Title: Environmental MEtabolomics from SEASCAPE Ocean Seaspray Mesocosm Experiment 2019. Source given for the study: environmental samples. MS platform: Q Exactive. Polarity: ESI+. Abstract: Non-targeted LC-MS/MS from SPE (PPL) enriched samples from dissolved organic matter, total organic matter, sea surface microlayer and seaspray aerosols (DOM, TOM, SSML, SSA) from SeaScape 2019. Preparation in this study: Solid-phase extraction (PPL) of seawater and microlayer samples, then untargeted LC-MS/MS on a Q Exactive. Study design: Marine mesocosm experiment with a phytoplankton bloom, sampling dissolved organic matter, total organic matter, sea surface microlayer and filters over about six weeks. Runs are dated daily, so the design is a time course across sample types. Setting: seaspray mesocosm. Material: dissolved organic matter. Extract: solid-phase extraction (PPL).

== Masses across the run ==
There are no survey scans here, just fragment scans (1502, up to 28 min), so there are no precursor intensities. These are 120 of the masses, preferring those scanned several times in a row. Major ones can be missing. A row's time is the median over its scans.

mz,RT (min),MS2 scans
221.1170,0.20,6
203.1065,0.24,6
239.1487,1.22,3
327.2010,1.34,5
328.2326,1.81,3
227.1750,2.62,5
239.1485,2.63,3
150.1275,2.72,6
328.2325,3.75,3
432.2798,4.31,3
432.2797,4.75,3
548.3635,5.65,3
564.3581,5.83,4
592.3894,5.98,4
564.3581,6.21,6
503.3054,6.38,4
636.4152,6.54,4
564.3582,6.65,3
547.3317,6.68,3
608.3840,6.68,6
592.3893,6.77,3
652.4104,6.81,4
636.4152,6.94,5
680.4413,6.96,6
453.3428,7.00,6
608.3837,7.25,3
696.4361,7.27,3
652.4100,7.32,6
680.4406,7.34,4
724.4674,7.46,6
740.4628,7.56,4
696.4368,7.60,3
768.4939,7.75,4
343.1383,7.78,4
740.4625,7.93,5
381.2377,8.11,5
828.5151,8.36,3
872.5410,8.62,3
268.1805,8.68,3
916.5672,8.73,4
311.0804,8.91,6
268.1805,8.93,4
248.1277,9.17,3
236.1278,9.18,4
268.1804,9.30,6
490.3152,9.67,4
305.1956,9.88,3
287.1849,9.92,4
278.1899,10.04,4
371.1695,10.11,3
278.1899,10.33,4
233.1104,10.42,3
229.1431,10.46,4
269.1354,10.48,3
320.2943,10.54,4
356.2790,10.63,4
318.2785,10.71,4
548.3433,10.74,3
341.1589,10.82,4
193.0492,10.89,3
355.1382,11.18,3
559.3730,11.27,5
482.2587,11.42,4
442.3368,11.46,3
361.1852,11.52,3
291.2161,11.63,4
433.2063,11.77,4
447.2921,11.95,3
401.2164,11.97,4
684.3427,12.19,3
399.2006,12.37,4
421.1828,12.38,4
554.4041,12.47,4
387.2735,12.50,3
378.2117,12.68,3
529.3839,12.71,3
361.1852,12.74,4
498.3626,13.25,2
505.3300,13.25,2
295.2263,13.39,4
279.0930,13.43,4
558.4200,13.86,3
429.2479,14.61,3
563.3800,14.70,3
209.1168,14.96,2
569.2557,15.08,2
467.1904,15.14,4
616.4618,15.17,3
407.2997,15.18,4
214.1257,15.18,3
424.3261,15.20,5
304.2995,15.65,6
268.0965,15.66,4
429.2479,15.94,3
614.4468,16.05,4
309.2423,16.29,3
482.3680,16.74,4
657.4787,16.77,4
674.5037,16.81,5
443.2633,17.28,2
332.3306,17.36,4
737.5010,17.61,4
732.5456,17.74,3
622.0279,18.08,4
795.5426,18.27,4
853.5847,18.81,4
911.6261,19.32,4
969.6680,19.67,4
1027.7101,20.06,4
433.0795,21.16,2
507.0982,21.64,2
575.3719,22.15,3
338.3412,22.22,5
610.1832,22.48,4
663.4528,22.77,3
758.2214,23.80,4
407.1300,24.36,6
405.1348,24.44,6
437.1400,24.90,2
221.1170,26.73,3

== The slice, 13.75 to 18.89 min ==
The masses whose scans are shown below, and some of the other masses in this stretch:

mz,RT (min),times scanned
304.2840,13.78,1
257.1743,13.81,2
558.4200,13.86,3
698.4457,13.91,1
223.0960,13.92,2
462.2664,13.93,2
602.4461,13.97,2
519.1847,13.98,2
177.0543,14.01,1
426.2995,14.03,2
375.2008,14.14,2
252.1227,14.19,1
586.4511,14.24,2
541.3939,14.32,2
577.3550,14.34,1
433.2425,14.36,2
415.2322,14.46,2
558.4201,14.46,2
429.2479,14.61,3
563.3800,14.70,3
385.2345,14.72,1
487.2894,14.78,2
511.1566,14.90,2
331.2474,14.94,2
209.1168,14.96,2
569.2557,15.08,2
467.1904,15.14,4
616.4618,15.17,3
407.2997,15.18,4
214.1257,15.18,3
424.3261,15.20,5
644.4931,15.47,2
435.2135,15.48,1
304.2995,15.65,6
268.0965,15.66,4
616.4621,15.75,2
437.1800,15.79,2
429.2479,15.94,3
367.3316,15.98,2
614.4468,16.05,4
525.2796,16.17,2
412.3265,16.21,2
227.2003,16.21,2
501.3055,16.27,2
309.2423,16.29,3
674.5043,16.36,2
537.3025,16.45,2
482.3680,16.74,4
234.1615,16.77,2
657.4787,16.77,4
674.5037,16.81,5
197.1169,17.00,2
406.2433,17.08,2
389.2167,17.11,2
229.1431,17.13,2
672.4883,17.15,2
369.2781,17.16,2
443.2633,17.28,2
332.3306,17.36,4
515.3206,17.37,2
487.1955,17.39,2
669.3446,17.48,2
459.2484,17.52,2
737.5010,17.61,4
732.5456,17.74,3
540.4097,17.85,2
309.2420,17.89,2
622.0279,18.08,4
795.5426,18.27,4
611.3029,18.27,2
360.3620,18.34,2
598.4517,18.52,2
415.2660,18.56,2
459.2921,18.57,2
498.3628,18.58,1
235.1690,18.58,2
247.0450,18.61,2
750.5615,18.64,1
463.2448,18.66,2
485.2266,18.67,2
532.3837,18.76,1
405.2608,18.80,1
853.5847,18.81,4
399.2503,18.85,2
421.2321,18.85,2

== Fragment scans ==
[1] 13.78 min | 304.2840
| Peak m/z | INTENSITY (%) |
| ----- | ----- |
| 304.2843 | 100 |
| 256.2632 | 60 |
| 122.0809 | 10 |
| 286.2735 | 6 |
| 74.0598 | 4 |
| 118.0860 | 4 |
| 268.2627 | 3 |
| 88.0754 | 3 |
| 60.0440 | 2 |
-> Tentatively N,N-bis(2-hydroxyethyl)tridecan-1-amine oxide, CCCCCCCCCCCCC[N+]([O-])(CCO)CCO or a related isomer (C17H37NO3, [M+H]+). Class: Organonitrogen compounds.
Peak assignments:
- 304.2843 precursor
- 286.2735 C17H36NO2+
- 268.2627 C17H34NO+
- 256.2632 C16H34NO+
- 122.0809 C4H12NO3+
- 118.0860 C5H12NO2+
- 88.0754 C4H10NO+
- 74.0598 C3H8NO+

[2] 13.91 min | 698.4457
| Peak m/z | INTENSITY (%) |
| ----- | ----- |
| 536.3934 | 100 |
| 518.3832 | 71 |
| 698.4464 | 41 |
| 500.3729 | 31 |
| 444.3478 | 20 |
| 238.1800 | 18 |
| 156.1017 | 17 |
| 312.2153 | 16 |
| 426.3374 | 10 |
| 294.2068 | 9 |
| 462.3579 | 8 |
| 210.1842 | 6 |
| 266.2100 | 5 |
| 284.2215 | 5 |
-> Precursor loses C6H10O5 to 536.3934, C6H12O6 to 518.3832. Fragments with one fitting formula: 156.1017 C8H14NO2+.

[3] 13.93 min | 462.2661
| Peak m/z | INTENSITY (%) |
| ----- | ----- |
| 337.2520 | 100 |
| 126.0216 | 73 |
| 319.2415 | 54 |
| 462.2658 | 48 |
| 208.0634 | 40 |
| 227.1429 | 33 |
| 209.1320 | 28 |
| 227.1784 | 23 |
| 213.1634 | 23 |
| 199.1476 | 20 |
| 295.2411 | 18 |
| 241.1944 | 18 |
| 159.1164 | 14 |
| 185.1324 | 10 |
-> Ion formula probably C26H40NO4S+.
Peak assignments:
- 462.2658 precursor
- 337.2520 C24H33O+
- 319.2415 C24H31+
- 295.2411 C22H31+
- 241.1944 C18H25+
- 227.1784 C17H23+
- 227.1429 C16H19O+
- 213.1634 C16H21+
- 209.1320 C16H17+
- 208.0634 C7H14NO4S+
- 199.1476 C15H19+
- 185.1324 C14H17+
- 159.1164 C12H15+
- 126.0216 C2H8NO3S+

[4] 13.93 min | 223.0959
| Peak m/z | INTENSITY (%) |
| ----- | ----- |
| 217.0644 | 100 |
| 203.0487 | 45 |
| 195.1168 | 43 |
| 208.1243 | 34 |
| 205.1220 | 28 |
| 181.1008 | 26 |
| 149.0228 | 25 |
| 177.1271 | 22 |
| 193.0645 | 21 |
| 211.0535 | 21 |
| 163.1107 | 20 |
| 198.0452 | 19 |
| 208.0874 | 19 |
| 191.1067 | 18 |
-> The ion is C12H15O4+. This scan alone may not settle the call.

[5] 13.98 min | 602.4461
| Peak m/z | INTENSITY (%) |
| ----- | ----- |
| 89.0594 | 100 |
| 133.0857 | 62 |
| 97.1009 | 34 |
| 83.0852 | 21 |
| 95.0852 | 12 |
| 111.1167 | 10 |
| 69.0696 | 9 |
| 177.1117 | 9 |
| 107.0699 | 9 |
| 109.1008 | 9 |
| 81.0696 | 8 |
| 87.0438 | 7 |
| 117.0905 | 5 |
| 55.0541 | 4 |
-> Likely formula C29H60O11 ([M+NH4]+, ion C29H64NO11+).
Chance of each structure for C29H60O11 [M+NH4]+:
- CCCCCCCCCCCCC(OO)OCCOCCOCCOCCOCCOCCOCCOCCO: 0.17
- OCCCCCCCCCCCOCCOCCOCCOCCOCCOCCOCCOCCOCCO (in silico): 0.12
- CCCCCCCCCC(O)COCCOCCOCCOCCOCCOCCOCCOCCOCCO: 0.07
- other: 0.64
Peak assignments:
- 177.1117 C8H17O4+
- 133.0857 C6H13O3+
- 117.0905 C6H13O2+
- 111.1167 C8H15+
- 109.1008 C8H13+
- 107.0699 C4H11O3+
- 97.1009 C7H13+
- 95.0852 C7H11+
- 89.0594 C4H9O2+
- 87.0438 C4H7O2+
- 83.0852 C6H11+
- 81.0696 C6H9+
- 69.0696 C5H9+
- 55.0541 C4H7+

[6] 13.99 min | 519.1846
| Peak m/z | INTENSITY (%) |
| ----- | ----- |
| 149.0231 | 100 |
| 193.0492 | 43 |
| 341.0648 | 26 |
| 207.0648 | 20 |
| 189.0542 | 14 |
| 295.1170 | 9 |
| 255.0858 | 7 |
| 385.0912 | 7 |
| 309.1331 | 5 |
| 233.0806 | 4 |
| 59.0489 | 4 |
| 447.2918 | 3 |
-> Ion formula probably C26H31O11+.
Peak assignments:
- 385.0912 C20H17O8+
- 341.0648 C18H13O7+
- 309.1331 C16H21O6+
- 295.1170 C15H19O6+
- 255.0858 C12H15O6+
- 207.0648 C11H11O4+
- 193.0492 C10H9O4+
- 189.0542 C11H9O3+
- 149.0231 C8H5O3+

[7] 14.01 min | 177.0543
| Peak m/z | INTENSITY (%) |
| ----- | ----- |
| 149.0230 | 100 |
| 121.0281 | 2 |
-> [M+H-H2O]+ of C10H10O4; best candidate, uncertain: Monoethyl phthalate, CCOC(=O)c1ccccc1C(=O)O.
Chance of each structure for C10H10O4 [M+H-H2O]+:
- Monoethyl phthalate, CCOC(=O)c1ccccc1C(=O)O: 0.63
- other: 0.37
Peak assignments:
- 149.0230 C8H5O3+

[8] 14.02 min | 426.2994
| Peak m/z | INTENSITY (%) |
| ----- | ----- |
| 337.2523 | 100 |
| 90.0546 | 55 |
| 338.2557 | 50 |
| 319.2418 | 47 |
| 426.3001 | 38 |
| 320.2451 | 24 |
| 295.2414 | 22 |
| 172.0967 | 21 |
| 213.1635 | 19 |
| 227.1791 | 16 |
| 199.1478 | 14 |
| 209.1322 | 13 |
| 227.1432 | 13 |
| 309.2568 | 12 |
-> Likely formula C27H43NO5 ([M+H-2H2O]+, ion C27H40NO3+). Class: Steroids and steroid derivatives.
Peak assignments:
- 426.3001 precursor
- 337.2523 C24H33O+
- 319.2418 C24H31+
- 309.2568 C23H33+
- 295.2414 C22H31+
- 227.1791 C17H23+
- 227.1432 C16H19O+
- 213.1635 C16H21+
- 209.1322 C16H17+
- 199.1478 C15H19+
- 172.0967 C8H14NO3+
- 90.0546 C3H8NO2+

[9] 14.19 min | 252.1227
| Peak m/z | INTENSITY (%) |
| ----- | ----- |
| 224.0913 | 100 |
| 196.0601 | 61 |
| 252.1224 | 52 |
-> [M+H]+ of C13H17NO4, probably CCOC(=O)c1cc(C(=O)OCC)c(C)nc1C. Class: Pyridines and derivatives.
Chance of each structure for C13H17NO4 [M+H]+:
- CCOC(=O)c1cc(C(=O)OCC)c(C)nc1C: 0.73
- diethyl 2-ethylpyridine-3,5-dicarboxylate, CCOC(=O)c1cnc(CC)c(C(=O)OCC)c1: 0.08
- other: 0.19
Peak assignments:
- 252.1224 precursor
- 224.0913 C11H14NO4+
- 196.0601 C9H10NO4+

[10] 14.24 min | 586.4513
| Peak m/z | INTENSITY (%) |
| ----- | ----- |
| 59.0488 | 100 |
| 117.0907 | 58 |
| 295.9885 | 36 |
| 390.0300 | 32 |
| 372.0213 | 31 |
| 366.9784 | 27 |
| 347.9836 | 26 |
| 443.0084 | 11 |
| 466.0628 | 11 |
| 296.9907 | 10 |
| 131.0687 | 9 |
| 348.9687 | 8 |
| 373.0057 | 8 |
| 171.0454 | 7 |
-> Likely formula C29H60O10 ([M+NH4]+, ion C29H64NO10+). Much of the strong signal is not assigned to this ion.

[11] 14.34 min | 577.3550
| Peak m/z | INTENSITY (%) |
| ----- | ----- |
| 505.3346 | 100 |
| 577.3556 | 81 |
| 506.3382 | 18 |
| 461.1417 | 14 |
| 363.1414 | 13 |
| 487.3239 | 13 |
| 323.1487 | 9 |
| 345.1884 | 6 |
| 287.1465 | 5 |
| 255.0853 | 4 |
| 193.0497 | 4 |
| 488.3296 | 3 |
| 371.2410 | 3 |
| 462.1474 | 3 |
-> Likely formula C27H54O11 ([M+Na]+, ion C27H54NaO11+).
Chance of each structure for C27H54O11 [M+Na]+:
- CC(O)COC(C)COC(C)COC(C)COC(C)COC(C)COC(C)COC(C)COCCC(=O)O: 0.29
- CCCCCCCCOCCOCCOCCOCCOCCOCCOCCOCCOCCC(=O)O: 0.27
- other: 0.44
Peak assignments:
- 577.3556 precursor
- 505.3346 C24H50NaO9+
- 487.3239 C24H48NaO8+
- 345.1884 C15H30NaO7+
- 287.1465 C12H24NaO6+
- 255.0853 C12H15O6+

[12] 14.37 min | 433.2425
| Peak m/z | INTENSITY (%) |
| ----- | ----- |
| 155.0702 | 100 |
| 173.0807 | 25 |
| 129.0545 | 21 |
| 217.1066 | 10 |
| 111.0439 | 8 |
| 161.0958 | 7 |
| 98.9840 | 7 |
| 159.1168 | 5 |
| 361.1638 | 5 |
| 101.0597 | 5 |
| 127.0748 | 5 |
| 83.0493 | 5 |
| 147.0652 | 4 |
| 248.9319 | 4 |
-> Ion formula probably C21H37O9+.
Peak assignments:
- 217.1066 C10H17O5+
- 173.0807 C8H13O4+
- 161.0958 C11H13O+
- 159.1168 C12H15+
- 155.0702 C8H11O3+
- 147.0652 C6H11O4+
- 129.0545 C6H9O3+
- 127.0748 C7H11O2+
- 111.0439 C6H7O2+
- 101.0597 C5H9O2+
- 83.0493 C5H7O+

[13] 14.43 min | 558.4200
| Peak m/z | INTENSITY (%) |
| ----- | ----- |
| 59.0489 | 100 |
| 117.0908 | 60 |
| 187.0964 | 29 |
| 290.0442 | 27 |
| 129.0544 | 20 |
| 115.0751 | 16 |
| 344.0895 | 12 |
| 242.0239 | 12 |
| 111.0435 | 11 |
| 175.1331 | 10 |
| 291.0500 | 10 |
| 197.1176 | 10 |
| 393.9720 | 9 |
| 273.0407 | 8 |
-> [M+NH4]+ of C27H56O10, probably PPG (9), CC(O)COC(C)COC(C)COC(C)COC(C)COC(C)COC(C)COC(C)COC(C)CO.
Chance of each structure for C27H56O10 [M+NH4]+:
- PPG (9), CC(O)COC(C)COC(C)COC(C)COC(C)COC(C)COC(C)COC(C)COC(C)CO: 0.76
- other: 0.24
Peak assignments:
- 197.1176 C11H17O3+
- 187.0964 C9H15O4+
- 175.1331 C9H19O3+
- 129.0544 C6H9O3+
- 117.0908 C6H13O2+
- 115.0751 C6H11O2+
- 111.0435 C6H7O2+
- 59.0489 C3H7O+

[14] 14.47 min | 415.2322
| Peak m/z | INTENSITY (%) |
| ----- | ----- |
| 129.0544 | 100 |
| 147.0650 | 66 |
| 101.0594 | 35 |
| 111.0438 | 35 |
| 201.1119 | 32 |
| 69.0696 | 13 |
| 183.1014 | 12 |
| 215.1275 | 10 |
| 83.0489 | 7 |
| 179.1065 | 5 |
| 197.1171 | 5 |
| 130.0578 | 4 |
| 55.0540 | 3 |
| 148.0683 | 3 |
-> Likely formula C21H34O8 ([M+H]+, ion C21H35O8+).
Peak assignments:
- 215.1275 C11H19O4+
- 201.1119 C10H17O4+
- 197.1171 C11H17O3+
- 183.1014 C10H15O3+
- 179.1065 C11H15O2+
- 147.0650 C6H11O4+
- 129.0544 C6H9O3+
- 111.0438 C6H7O2+
- 101.0594 C5H9O2+
- 83.0489 C5H7O+
- 69.0696 C5H9+

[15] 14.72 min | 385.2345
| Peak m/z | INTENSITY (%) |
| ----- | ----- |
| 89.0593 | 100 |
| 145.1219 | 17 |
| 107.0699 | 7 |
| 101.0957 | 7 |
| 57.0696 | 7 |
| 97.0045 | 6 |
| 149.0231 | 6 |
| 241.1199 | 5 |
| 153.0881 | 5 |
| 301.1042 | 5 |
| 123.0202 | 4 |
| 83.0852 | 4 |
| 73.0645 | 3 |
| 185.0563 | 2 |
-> Candidate ion formulas, none certain: C17H38O7P+ 0.43; C22H34NaO4+ 0.10. Fragments with one fitting formula: 145.1219 C8H17O2+, 107.0699 C4H11O3+, 101.0957 C6H13O+, 89.0593 C4H9O2+, 57.0696 C4H9+.

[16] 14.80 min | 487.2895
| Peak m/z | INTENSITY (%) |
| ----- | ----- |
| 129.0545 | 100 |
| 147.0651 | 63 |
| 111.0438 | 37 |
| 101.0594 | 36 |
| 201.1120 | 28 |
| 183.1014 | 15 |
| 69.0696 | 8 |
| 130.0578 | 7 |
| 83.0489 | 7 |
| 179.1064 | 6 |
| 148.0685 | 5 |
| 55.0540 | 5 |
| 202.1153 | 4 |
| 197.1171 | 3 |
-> Candidate ion formulas, none certain: C25H43O9+ 0.78. Under C25H43O9+: assigned ions: 201.1120 C10H17O4+, 183.1014 C10H15O3+, 179.1064 C11H15O2+, 147.0651 C6H11O4+, 129.0545 C6H9O3+, 111.0438 C6H7O2+, 101.0594 C5H9O2+, 83.0489 C5H7O+, 69.0696 C5H9+, 55.0540 C4H7+.

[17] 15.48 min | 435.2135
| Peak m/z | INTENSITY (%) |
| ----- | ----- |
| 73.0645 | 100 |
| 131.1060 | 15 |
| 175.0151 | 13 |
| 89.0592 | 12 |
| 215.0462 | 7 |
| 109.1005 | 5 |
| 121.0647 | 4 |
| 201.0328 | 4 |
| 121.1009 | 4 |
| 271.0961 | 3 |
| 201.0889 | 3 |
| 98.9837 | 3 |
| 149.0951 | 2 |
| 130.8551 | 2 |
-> Candidate ion formulas, none certain: C20H36O8P+ 0.47; C25H32NaO5+ 0.12. Fragments with one fitting formula: 131.1060 C7H15O2+, 89.0592 C4H9O2+, 73.0645 C4H9O+.

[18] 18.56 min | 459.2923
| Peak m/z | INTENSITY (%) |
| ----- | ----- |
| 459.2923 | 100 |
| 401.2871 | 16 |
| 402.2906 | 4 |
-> Likely formula C22H44O8 ([M+Na]+, ion C22H44NaO8+).
Chance of each structure for C22H44O8 [M+Na]+:
- CCCCCCCCCCOCCOCCOCCOCCOCCOCC(=O)O: 0.48
- other: 0.52
Peak assignments:
- 459.2923 precursor
- 401.2871 C20H42NaO6+

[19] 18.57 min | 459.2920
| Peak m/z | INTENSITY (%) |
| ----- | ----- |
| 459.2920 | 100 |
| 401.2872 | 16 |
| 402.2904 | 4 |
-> Likely formula C22H44O8 ([M+Na]+, ion C22H44NaO8+).
Chance of each structure for C22H44O8 [M+Na]+:
- CCCCCCCCCCOCCOCCOCCOCCOCCOCC(=O)O: 0.48
- other: 0.52
Peak assignments:
- 459.2920 precursor
- 401.2872 C20H42NaO6+

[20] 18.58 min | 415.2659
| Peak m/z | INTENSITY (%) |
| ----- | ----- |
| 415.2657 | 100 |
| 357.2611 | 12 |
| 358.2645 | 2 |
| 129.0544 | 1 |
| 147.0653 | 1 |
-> [M+Na]+ of C20H40O7; probably 2-[2-[2-[2-(2-decoxyethoxy)ethoxy]ethoxy]ethoxy]acetic acid, CCCCCCCCCCOCCOCCOCCOCCOCC(=O)O or a near isomer.
Peak assignments:
- 415.2657 precursor
- 357.2611 C18H38NaO5+
- 147.0653 C6H11O4+
- 129.0544 C6H9O3+

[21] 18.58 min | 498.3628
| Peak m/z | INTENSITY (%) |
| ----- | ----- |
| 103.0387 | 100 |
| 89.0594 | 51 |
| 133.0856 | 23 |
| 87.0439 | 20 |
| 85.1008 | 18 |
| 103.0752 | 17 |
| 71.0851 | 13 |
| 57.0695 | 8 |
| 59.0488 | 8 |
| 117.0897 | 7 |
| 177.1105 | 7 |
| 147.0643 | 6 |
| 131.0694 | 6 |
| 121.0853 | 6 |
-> Likely formula C24H48O9 ([M+NH4]+, ion C24H52NO9+).
Chance of each structure for C24H48O9 [M+NH4]+:
- CCCCCCCCCCOCCOCCOCCOCCOCCOCCOCC(=O)O: 0.58
- other: 0.42
Peak assignments:
- 147.0643 C6H11O4+
- 133.0856 C6H13O3+
- 131.0694 C6H11O3+
- 121.0853 C5H13O3+
- 103.0752 C5H11O2+
- 103.0387 C4H7O3+
- 89.0594 C4H9O2+
- 87.0439 C4H7O2+
- 85.1008 C6H13+
- 71.0851 C5H11+
- 59.0488 C3H7O+
- 57.0695 C4H9+

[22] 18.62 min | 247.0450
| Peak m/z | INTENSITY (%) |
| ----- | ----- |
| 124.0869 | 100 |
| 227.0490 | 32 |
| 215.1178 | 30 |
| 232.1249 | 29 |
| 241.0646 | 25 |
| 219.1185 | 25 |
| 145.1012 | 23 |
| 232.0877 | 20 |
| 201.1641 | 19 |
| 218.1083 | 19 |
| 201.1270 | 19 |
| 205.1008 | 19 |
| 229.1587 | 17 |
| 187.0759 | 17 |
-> Not annotated.

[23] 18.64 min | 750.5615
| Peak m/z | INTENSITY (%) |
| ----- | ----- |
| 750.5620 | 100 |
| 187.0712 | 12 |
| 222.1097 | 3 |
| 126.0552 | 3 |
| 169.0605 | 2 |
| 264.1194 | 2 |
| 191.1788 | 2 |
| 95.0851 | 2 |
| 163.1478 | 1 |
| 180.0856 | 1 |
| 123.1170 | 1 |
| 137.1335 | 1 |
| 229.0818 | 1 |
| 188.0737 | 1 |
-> Likely formula C42H75N3O8 ([M+H]+, ion C42H76N3O8+). Class: Prenol lipids.
Chance of each structure for C42H75N3O8 [M+H]+:
- bacteriohopane-,32,33,34-triol-35-cyclitolguanine, CC(CCC(O)C(O)C(O)COC1C(N=C(N)N)C(O)C(O)C1(O)CO)C1CCC2(C)C1CCC1(C)C2CCC2C3(C)CCCC(C)(C)C3CCC21C: 0.43
- other: 0.57
Peak assignments:
- 750.5620 precursor
- 264.1194 C9H18N3O6+
- 229.0818 C9H13N2O5+
- 191.1788 C14H23+
- 187.0712 C7H11N2O4+
- 180.0856 C6H14NO5+
- 169.0605 C7H9N2O3+
- 163.1478 C12H19+
- 126.0552 C6H8NO2+
- 123.1170 C9H15+
- 95.0851 C7H11+

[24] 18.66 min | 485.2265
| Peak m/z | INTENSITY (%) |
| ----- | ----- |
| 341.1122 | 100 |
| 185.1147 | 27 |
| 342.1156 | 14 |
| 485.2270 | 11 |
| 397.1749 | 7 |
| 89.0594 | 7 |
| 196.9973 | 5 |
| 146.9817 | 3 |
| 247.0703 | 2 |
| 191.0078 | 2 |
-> Likely formula C22H39O8P ([M+Na]+, ion C22H39NaO8P+).
Chance of each structure for C22H39O8P [M+Na]+:
- CCCCOCCOCCOP(=O)(OCCOCCOCCCC)Oc1ccccc1 (in silico): 0.21
- other: 0.79
Peak assignments:
- 485.2270 precursor
- 397.1749 C18H31NaO6P+
- 341.1122 C14H23NaO6P+
- 196.9973 C6H7NaO4P+
- 185.1147 C8H18NaO3+
- 89.0594 C4H9O2+

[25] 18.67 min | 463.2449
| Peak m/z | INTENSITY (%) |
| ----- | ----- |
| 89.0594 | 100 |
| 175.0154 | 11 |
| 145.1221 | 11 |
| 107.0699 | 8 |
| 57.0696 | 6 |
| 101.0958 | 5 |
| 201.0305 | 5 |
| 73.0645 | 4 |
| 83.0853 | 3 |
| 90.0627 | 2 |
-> Appears at about the same time as scan 24, and together they fit one molecule, C22H39O8P, as [M+Na]+ there and [M+H]+ here. The ion is then C22H40O8P+.
Peak assignments:
- 201.0305 C8H10O4P+
- 175.0154 C6H8O4P+
- 145.1221 C8H17O2+
- 107.0699 C4H11O3+
- 101.0958 C6H13O+
- 89.0594 C4H9O2+
- 57.0696 C4H9+

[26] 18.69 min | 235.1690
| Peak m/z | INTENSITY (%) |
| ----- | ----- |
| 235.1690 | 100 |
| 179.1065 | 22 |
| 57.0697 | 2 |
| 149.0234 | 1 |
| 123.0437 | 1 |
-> [M+H]+ of C15H22O2; best candidate, uncertain: CCc1ccc(C(=O)OC(CC)C(C)C)cc1.
Chance of each structure for C15H22O2 [M+H]+:
- CCc1ccc(C(=O)OC(CC)C(C)C)cc1: 0.68
- 3,5-Ditert-butyl-4-hydroxybenzaldehyde, CC(C)(C)c1cc(C=O)cc(C(C)(C)C)c1O: 0.05
- butyl 4-tert-butylbenzoate, CCCCOC(=O)c1ccc(C(C)(C)C)cc1: 0.04
- other: 0.23
Peak assignments:
- 235.1690 precursor
- 179.1065 C11H15O2+
- 57.0697 C4H9+

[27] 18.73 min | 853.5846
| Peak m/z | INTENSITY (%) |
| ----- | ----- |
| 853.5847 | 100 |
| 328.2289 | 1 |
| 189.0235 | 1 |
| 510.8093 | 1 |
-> Ion formula probably C42H86NaO15+. This ion alone may not settle the call.

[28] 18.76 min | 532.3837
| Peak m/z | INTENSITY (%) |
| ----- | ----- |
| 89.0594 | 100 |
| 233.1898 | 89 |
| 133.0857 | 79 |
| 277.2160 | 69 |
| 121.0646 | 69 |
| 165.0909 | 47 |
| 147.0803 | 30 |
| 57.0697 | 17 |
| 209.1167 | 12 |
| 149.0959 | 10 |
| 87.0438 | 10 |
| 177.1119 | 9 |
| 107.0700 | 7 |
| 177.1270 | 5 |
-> [M+NH4]+ of C28H50O8, probably CC(C)(C)CC(C)(C)c1ccc(OCCOCCOCCOCCOCCOCCOCCO)cc1. Class: Benzene and substituted derivatives.
Chance of each structure for C28H50O8 [M+NH4]+:
- CC(C)(C)CC(C)(C)c1ccc(OCCOCCOCCOCCOCCOCCOCCO)cc1: 0.78
- other: 0.22
Peak assignments:
- 277.2160 C18H29O2+ from *CCOCCOc1ccc(C(C)(C)CC(C)(C)C)cc1
- 233.1898 C16H25O+ from *CCOc1ccc(C(C)(C)CC(C)(C)C)cc1
- 209.1167 C12H17O3+
- 177.1270 C12H17O+
- 165.0909 C10H13O2+
- 149.0959 C10H13O+
- 147.0803 C10H11O+
- 121.0646 C8H9O+
- 107.0700 C4H11O3+ from *OCCOCCO
- 87.0438 C4H7O2+
- 57.0697 C4H9+ from *C(C)(C)C

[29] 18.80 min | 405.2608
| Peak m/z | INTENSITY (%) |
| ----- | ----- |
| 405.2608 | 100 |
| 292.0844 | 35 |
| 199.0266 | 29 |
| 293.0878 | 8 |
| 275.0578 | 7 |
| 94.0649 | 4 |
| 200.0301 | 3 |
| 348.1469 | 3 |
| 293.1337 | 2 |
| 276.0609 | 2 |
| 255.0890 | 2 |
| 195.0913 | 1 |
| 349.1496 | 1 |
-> The ion is C22H38NaO5+. This scan alone may not settle the call.

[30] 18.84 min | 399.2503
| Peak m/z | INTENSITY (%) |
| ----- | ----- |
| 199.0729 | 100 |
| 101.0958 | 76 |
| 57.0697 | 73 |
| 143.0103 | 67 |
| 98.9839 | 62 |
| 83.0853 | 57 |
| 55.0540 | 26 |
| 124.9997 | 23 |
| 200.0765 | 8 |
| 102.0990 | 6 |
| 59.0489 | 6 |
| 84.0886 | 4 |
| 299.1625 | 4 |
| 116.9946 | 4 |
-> [M+H]+ of Tri(butoxyethyl)phosphate (C18H39O7P); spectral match. CCCCOCCOP(=O)(OCCOCCCC)OCCOCCCC.
Peak assignments:
- 199.0729 C6H16O5P+
- 143.0103 C2H8O5P+
- 124.9997 C2H6O4P+
- 101.0958 C6H13O+
- 98.9839 H4O4P+
- 83.0853 C6H11+
- 59.0489 C3H7O+
- 57.0697 C4H9+
- 55.0540 C4H7+

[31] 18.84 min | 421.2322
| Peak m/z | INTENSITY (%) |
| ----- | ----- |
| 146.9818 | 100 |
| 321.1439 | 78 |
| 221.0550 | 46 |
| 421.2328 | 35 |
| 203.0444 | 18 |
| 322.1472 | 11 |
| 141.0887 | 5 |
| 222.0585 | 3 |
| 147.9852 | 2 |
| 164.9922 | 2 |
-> Elutes with scan 30, and the two masses fit one molecule, C18H39O7P, as [M+H]+ there and [M+Na]+ here. So this ion is probably C18H39NaO7P+.
Chance of each structure for C18H39O7P [M+Na]+:
- Tri(butoxyethyl)phosphate, CCCCOCCOP(=O)(OCCOCCCC)OCCOCCCC: 0.17
- other: 0.83
Peak assignments:
- 421.2328 precursor
- 321.1439 C12H27NaO6P+
- 221.0550 C6H15NaO5P+
- 203.0444 C6H13NaO4P+
- 146.9818 C2H5NaO4P+
- 141.0887 C6H14NaO2+

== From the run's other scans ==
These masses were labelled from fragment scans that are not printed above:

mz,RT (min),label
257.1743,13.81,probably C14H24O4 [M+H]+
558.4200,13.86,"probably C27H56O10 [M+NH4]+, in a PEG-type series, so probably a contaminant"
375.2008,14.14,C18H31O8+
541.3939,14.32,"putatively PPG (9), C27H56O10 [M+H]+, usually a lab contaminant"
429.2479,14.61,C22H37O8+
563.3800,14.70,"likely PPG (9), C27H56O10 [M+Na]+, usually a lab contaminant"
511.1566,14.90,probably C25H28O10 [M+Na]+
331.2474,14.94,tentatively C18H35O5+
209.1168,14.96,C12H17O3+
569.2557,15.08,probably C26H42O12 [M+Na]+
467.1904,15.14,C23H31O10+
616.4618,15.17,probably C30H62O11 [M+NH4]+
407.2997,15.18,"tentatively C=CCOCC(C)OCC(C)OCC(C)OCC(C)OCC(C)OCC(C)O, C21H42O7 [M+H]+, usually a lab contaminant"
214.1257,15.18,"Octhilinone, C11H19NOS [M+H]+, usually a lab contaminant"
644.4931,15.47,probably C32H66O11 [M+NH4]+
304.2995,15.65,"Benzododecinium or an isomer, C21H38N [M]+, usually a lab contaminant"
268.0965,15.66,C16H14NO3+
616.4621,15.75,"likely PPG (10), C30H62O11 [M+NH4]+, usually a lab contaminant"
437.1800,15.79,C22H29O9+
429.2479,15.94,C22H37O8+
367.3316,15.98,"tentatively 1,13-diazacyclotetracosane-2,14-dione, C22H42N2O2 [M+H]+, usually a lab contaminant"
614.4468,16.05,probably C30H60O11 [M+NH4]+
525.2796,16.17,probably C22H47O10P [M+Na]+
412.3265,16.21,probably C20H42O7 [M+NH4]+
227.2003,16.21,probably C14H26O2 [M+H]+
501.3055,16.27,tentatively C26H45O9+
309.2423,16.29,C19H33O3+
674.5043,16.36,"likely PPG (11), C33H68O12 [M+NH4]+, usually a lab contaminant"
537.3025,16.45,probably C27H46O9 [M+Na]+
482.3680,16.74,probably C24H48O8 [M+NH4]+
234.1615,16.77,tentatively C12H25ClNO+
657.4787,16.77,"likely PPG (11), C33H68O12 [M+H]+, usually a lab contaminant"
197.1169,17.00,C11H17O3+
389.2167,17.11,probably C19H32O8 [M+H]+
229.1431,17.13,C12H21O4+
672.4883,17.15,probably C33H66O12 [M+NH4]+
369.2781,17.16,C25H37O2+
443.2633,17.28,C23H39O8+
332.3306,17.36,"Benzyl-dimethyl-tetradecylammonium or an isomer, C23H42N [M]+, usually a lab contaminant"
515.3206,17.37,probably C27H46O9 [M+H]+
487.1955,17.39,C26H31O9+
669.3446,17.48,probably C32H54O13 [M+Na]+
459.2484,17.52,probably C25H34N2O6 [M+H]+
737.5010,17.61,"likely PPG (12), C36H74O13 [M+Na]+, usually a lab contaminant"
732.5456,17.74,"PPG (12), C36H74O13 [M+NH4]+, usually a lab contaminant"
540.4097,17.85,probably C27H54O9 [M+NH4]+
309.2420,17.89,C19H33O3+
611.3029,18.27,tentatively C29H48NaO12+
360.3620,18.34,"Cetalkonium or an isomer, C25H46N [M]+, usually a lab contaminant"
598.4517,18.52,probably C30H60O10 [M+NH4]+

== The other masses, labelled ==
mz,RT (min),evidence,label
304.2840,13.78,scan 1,"tentatively N,N-bis(2-hydroxyethyl)tridecan-1-amine oxide or an isomer, C17H37NO3 [M+H]+, usually a lab contaminant"
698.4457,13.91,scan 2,no label
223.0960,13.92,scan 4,probably C12H15O4+
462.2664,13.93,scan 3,tentatively C26H40NO4S+
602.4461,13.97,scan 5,"probably C29H60O11 [M+NH4]+, in a PEG-type series, so probably a contaminant"
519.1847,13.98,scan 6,tentatively C26H31O11+
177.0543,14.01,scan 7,"tentatively Monoethyl phthalate, C10H10O4 [M+H-H2O]+, usually a lab contaminant"
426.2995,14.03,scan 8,probably C27H43NO5 [M+H-2H2O]+
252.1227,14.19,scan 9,"likely CCOC(=O)c1cc(C(=O)OCC)c(C)nc1C, C13H17NO4 [M+H]+"
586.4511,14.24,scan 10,probably C29H60O10 [M+NH4]+ (the spectrum may be mixed)
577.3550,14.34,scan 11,probably C27H54O11 [M+Na]+
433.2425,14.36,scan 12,tentatively C21H37O9+
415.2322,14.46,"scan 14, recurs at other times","probably C21H34O8 [M+H]+ (perhaps background, or a peak's tail)"
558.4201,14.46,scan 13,"likely PPG (9), C27H56O10 [M+NH4]+, usually a lab contaminant"
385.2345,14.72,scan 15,no label
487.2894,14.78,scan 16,no label
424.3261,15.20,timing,"probably [M+NH4]+ of the molecule that gives 407.2997 (tentatively C=CCOCC(C)OCC(C)OCC(C)OCC(C)OCC(C)OCC(C)O), usually a lab contaminant"
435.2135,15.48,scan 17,no label
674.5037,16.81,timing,"probably [M+NH4]+ of the molecule that gives 657.4787 (likely PPG (11)), usually a lab contaminant"
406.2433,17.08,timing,probably [M+NH4]+ of the molecule that gives 389.2167 (C19H32O8)
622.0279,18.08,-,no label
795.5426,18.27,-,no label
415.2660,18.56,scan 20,"likely 2-[2-[2-[2-(2-decoxyethoxy)ethoxy]ethoxy]ethoxy]acetic acid or an isomer, C20H40O7 [M+Na]+, usually a lab contaminant"
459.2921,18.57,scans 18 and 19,probably C22H44O8 [M+Na]+
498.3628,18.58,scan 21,probably C24H48O9 [M+NH4]+
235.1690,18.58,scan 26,"tentatively CCc1ccc(C(=O)OC(CC)C(C)C)cc1, C15H22O2 [M+H]+"
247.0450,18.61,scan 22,no label
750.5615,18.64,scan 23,probably C42H75N3O8 [M+H]+
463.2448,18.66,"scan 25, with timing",probably [M+H]+ of the molecule that gives 485.2266 (C22H39O8P)
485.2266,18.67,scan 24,probably C22H39O8P [M+Na]+
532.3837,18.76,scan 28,"likely CC(C)(C)CC(C)(C)c1ccc(OCCOCCOCCOCCOCCOCCOCCO)cc1, C28H50O8 [M+NH4]+, usually a lab contaminant"
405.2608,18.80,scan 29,probably C22H38NaO5+
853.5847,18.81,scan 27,tentatively C42H86NaO15+
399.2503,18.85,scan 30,"putatively Tri(butoxyethyl)phosphate, C18H39O7P [M+H]+, usually a lab contaminant"
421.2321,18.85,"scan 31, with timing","probably [M+Na]+ of the molecule that gives 399.2503 (putatively Tri(butoxyethyl)phosphate), usually a lab contaminant"

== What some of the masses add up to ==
- At 15.18 min, 2 masses probably come from one molecule, tentatively C=CCOCC(C)OCC(C)OCC(C)OCC(C)OCC(C)OCC(C)O (C21H42O7), usually a lab contaminant: 407.2997 [M+H]+ and 424.3261 [M+NH4]+.
- At 16.77 min, 2 masses probably come from one molecule, likely PPG (11) (C33H68O12), usually a lab contaminant: 657.4787 [M+H]+ and 674.5037 [M+NH4]+.
- At 17.11 min, 2 masses probably come from one molecule, C19H32O8: 389.2167 [M+H]+ and 406.2433 [M+NH4]+.
- At 18.67 min, 2 masses probably come from one molecule, C22H39O8P: 485.2266 [M+Na]+ and 463.2448 [M+H]+.
- At 18.85 min, 2 masses probably come from one molecule, putatively Tri(butoxyethyl)phosphate (C18H39O7P), usually a lab contaminant: 399.2503 [M+H]+ and 421.2321 [M+Na]+.